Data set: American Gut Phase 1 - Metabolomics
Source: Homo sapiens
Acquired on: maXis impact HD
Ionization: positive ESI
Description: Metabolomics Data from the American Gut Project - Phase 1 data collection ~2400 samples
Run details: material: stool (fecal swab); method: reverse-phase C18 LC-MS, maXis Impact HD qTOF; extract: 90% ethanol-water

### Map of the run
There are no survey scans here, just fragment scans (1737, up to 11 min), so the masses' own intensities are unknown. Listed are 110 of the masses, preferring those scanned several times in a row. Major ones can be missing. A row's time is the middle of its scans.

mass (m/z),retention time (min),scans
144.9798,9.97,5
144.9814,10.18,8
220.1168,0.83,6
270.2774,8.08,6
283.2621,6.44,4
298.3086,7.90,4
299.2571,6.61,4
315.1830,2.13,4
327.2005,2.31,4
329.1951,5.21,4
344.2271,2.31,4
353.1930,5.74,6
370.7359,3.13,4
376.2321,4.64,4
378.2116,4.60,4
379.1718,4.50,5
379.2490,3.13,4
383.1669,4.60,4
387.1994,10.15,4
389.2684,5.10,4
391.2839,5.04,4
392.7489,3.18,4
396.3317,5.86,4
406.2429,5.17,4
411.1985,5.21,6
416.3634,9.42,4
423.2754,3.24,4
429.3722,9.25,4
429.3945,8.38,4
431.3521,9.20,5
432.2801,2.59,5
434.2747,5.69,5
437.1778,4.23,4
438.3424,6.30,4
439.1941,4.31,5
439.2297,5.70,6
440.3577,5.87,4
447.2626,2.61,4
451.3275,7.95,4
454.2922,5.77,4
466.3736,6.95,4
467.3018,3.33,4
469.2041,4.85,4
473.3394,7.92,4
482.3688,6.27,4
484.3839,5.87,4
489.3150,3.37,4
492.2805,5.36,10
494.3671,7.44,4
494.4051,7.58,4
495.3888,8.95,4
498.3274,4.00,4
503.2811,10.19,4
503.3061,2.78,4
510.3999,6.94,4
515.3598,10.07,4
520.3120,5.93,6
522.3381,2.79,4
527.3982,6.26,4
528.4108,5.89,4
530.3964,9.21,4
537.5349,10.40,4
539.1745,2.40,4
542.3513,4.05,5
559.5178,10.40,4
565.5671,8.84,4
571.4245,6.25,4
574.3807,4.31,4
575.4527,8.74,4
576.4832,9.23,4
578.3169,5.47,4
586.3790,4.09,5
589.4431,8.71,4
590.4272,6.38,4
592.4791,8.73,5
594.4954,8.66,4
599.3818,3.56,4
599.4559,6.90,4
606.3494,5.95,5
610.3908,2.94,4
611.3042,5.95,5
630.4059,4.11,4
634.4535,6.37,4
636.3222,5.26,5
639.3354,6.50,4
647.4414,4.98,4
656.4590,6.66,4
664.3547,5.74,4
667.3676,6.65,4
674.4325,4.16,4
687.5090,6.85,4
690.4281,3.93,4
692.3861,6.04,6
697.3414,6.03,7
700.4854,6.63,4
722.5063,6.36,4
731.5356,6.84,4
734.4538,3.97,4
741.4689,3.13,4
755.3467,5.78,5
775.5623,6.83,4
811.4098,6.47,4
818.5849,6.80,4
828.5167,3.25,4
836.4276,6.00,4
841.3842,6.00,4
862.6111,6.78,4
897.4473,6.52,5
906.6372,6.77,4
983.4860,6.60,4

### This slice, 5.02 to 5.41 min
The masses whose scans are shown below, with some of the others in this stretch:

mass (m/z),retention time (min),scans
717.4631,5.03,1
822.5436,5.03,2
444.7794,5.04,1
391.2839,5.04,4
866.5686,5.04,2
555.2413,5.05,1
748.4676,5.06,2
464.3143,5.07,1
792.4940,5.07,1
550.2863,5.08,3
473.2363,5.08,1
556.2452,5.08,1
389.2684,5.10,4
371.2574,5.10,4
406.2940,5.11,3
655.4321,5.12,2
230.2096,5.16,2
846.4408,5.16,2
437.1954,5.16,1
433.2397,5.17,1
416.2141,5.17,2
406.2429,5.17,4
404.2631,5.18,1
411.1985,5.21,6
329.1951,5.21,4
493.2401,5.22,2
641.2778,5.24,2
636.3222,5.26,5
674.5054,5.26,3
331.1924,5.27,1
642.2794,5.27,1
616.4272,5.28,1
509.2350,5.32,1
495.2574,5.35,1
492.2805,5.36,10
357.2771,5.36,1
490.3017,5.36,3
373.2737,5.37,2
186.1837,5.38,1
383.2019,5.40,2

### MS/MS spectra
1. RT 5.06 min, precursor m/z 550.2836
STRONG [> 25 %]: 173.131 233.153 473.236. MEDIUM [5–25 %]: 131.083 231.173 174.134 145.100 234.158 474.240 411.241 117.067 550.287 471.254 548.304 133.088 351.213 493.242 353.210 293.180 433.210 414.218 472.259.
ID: Tentative composition C25H44NO12+. This scan alone may not settle the call.
Peak assignments: 173.131 C13H17+; 231.173 C16H23O+; 233.153 C15H21O2+; 353.210 C23H29O3+; 473.236 C23H37O10+ (C2H7NO2 lost); 550.287 precursor

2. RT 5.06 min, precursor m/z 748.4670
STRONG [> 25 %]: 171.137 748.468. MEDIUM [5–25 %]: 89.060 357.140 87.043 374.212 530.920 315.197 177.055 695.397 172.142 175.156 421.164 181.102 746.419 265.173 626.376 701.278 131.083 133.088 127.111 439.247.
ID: Ion C34H70NO16+, likely [M+NH4]+ of C34H66O16; structure open. Likely class: Carboxylic acids and derivatives. This scan alone may not settle the call.
Chance of each structure for C34H66O16 [M+NH4]+: CCCCCCCC(=O)OCCOCCOCCOCCOCCOCCOCCOCCOCCOCCOCCOCCOCC(=O)O 38%; not listed 62%
Peak assignments: 87.043 C4H7O2+; 89.060 C4H9O2+; 127.111 C8H15O+; 171.137 C10H19O2+; 177.055 C10H9O3+; 181.102 C14H13+; 357.140 C13H25O11+; 374.212 C25H28NO2+; 748.468 precursor

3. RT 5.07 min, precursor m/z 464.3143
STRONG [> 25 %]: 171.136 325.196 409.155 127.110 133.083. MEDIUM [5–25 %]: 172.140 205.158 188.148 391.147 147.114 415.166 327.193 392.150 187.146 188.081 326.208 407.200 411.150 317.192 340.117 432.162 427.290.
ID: No confident formula. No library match.

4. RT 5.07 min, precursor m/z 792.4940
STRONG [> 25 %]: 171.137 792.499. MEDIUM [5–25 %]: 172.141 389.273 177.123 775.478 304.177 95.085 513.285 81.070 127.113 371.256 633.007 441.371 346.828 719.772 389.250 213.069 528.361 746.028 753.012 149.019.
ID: Ion C36H74NO17+, likely [M+NH4]+ of C36H70O17; structure open. This scan alone may not settle the call.
Peak assignments: 81.070 C6H9+; 95.085 C7H11+; 171.137 C10H19O2+; 213.069 C17H9+; 371.256 C24H35O3+; 389.250 C20H37O7+; 792.499 precursor

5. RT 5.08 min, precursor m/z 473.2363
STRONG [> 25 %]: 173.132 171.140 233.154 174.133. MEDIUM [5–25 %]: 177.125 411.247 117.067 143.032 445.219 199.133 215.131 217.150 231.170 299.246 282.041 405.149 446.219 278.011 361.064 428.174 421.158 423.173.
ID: Tentative composition C23H37O10+. This scan alone may not settle the call. Much of the strong signal is not assigned to this ion.

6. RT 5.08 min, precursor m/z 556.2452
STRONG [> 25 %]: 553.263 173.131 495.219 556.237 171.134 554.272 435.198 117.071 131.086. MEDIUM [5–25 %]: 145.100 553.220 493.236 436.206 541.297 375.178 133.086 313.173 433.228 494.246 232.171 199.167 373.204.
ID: Fragments with one fitting formula: 173.131 C13H17+, 145.100 C11H13+, 133.086 C6H13O3+, 131.086 C10H11+. Possible markers: 133.086 (polyethylene glycol unit). No confident formula. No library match.

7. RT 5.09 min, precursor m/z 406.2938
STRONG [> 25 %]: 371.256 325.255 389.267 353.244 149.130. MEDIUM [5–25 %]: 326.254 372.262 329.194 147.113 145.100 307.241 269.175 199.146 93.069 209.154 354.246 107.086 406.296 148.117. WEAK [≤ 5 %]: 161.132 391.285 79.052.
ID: Composition C24H40NO4+; not identified further. This scan alone may not settle the call.
Chance of each structure for C24H36O4 [M+NH4]+: 3,12-Diketocholanic acid, CC(CCC(=O)O)C1CCC2C3CCC4CC(=O)CCC4(C)C3CC(=O)C12C 19%; 3,7-Diketocholanic acid, CC(CCC(=O)O)C1CCC2C3C(=O)CC4CC(=O)CCC4(C)C3CCC12C 6%; 3,6-Diketocholanic acid, CC(CCC(=O)O)C1CCC2C3CC(=O)C4CC(=O)CCC4(C)C3CCC12C 3%; not listed 72%
Peak assignments: 93.069 C7H9+; 107.086 C8H11+; 145.100 C11H13+; 161.132 C12H17+; 209.154 C13H21O2+; 269.175 C15H25O4+; 307.241 C23H31+; 371.256 C24H35O3+ (H2O + NH3 lost); 389.267 C24H37O4+ (NH3 lost); 406.296 precursor

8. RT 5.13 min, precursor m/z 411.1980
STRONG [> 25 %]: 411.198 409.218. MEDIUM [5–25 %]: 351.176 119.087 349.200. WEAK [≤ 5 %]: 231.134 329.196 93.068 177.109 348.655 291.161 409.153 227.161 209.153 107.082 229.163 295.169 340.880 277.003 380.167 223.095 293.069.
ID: Composition C19H32NaO8+; not identified further. This scan alone may not settle the call.

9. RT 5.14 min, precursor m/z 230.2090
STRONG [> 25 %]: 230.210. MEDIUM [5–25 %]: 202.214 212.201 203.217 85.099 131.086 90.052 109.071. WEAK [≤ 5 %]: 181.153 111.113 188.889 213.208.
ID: Precursor loses CO to 202.214. No confident formula. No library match.

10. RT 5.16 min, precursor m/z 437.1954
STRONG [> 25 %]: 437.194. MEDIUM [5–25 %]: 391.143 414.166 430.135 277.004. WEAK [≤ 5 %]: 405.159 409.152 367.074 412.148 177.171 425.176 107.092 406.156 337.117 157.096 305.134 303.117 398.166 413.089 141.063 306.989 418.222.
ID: Tentative composition C24H30NaO6+. This scan alone may not settle the call.

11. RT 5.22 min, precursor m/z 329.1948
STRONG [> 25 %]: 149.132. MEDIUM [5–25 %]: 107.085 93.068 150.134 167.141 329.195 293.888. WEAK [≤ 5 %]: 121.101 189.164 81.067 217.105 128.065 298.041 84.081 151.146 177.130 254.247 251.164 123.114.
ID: Composition C17H29O6+; not identified further. This scan alone may not settle the call.
Peak assignments: 107.085 C8H11+; 149.132 C11H17+; 329.195 precursor

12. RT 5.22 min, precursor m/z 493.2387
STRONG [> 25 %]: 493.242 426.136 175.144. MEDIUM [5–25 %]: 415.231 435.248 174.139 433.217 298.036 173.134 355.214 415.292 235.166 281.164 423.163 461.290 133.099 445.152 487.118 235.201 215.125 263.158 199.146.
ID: Tentative composition C24H38NaO9+. This scan alone may not settle the call.

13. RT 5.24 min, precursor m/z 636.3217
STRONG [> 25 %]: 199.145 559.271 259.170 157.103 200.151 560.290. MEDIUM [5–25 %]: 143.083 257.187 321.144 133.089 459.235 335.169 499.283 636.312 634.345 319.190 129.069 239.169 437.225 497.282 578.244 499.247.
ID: Tentative composition C29H50NO14+. Another ion of the same compound would help confirm this.

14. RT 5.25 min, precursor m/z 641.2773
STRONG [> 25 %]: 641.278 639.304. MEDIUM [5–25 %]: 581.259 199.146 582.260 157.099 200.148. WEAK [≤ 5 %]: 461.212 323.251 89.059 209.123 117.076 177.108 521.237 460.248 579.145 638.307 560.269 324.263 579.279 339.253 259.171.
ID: Tentative composition C29H46NaO14+.

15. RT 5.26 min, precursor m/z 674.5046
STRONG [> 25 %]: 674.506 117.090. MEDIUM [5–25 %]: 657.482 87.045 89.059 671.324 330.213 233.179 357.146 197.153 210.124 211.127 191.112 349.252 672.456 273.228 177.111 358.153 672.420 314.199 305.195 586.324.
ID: Tentative composition C33H72NO12+. This scan alone may not settle the call.

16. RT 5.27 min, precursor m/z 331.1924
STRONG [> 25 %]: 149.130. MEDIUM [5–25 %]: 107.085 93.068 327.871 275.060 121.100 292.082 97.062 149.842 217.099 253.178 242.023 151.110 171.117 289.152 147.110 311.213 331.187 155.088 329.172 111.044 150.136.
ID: Fragments with one fitting formula: 171.117 C13H15+, 121.100 C9H13+, 111.044 C6H7O2+, 107.085 C8H11+. No confident formula. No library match.

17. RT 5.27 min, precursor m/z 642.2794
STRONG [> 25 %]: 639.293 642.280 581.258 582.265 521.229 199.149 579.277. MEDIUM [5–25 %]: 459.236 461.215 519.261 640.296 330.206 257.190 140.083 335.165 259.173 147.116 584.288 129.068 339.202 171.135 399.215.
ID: Tentative composition C29H46NaO14+. What was isolated is the M+1 isotope of that ion.

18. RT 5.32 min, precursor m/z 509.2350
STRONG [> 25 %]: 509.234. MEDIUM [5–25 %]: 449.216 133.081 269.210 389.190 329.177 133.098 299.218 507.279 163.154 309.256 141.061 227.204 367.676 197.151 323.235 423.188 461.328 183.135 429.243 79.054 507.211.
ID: Tentative composition C24H38NaO10+. This scan alone may not settle the call.

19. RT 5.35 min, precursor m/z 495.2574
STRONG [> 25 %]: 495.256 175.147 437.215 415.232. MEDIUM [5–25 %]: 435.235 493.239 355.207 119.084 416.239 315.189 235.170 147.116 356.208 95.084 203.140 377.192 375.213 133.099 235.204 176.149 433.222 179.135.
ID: Tentative composition C24H40NaO9+. This scan alone may not settle the call.
Peak assignments: 147.116 C11H15+; 203.140 C12H20NaO+; 235.170 C15H23O2+; 235.204 C14H28NaO+; 355.207 C17H32NaO6+; 375.213 C20H32NaO5+; 377.192 C19H30NaO6+; 415.232 C21H35O8+ (C3H5NaO lost); 435.235 C22H36NaO7+ (C2H4O2 lost); 495.256 precursor

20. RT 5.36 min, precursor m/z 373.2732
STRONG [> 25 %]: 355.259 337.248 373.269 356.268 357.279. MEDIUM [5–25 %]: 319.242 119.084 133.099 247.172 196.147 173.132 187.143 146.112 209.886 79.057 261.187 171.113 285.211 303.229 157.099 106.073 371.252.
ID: Composition C24H37O3+; not identified further.

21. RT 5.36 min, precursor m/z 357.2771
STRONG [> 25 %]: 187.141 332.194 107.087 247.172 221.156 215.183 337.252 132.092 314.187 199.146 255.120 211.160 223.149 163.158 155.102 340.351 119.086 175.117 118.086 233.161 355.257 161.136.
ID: Fragments with one fitting formula: 119.086 C9H11+, 118.086 C5H12NO2+. No confident formula. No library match.

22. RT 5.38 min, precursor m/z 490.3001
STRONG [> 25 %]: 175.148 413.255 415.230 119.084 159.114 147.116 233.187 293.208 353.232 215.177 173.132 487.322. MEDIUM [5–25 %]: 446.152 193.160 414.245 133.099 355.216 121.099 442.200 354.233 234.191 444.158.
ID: Tentative composition C24H44NO9+. This scan alone may not settle the call. Much of the strong signal is not assigned to this ion.

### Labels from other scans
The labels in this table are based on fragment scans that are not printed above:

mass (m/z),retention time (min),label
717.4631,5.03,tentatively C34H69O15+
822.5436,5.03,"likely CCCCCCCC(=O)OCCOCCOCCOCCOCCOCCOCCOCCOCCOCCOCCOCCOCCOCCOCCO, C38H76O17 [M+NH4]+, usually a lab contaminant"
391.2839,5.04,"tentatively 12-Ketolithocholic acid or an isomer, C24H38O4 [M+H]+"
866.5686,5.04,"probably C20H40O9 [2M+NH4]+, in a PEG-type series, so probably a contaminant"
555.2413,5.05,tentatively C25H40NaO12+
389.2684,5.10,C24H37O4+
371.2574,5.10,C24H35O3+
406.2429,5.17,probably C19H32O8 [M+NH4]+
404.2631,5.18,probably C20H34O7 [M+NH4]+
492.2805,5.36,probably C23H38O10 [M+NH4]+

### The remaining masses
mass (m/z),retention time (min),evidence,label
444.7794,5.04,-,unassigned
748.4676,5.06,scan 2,probably C34H66O16 [M+NH4]+
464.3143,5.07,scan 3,unassigned
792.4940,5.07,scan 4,probably C36H70O17 [M+NH4]+
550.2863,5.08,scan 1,tentatively C25H44NO12+
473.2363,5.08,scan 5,tentatively C23H37O10+ (the spectrum may be mixed)
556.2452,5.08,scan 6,unassigned
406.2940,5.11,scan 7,probably C24H40NO4+
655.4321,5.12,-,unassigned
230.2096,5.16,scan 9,unassigned
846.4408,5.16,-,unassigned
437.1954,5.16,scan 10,tentatively C24H30NaO6+
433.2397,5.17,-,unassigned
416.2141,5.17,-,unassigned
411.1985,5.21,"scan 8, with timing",probably [M+Na]+ of the molecule that gives 406.2429 (C19H32O8)
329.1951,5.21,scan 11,probably C17H29O6+
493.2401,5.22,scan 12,tentatively C24H38NaO9+
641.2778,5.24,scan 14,tentatively C29H46NaO14+
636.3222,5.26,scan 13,tentatively C29H50NO14+
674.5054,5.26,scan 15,tentatively C33H72NO12+
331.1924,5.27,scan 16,unassigned
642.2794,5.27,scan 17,perhaps an isotope peak of C29H46NaO14+
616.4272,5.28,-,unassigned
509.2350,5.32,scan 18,tentatively C24H38NaO10+
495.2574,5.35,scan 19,tentatively C24H40NaO9+
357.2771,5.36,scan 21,unassigned
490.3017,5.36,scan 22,tentatively C24H44NO9+ (the spectrum may be mixed)
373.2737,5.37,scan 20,probably C24H37O3+
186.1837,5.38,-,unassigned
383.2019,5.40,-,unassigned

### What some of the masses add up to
- At 5.17 min, 2 masses probably come from one molecule, C19H32O8: 406.2429 [M+NH4]+ and 411.1985 [M+Na]+.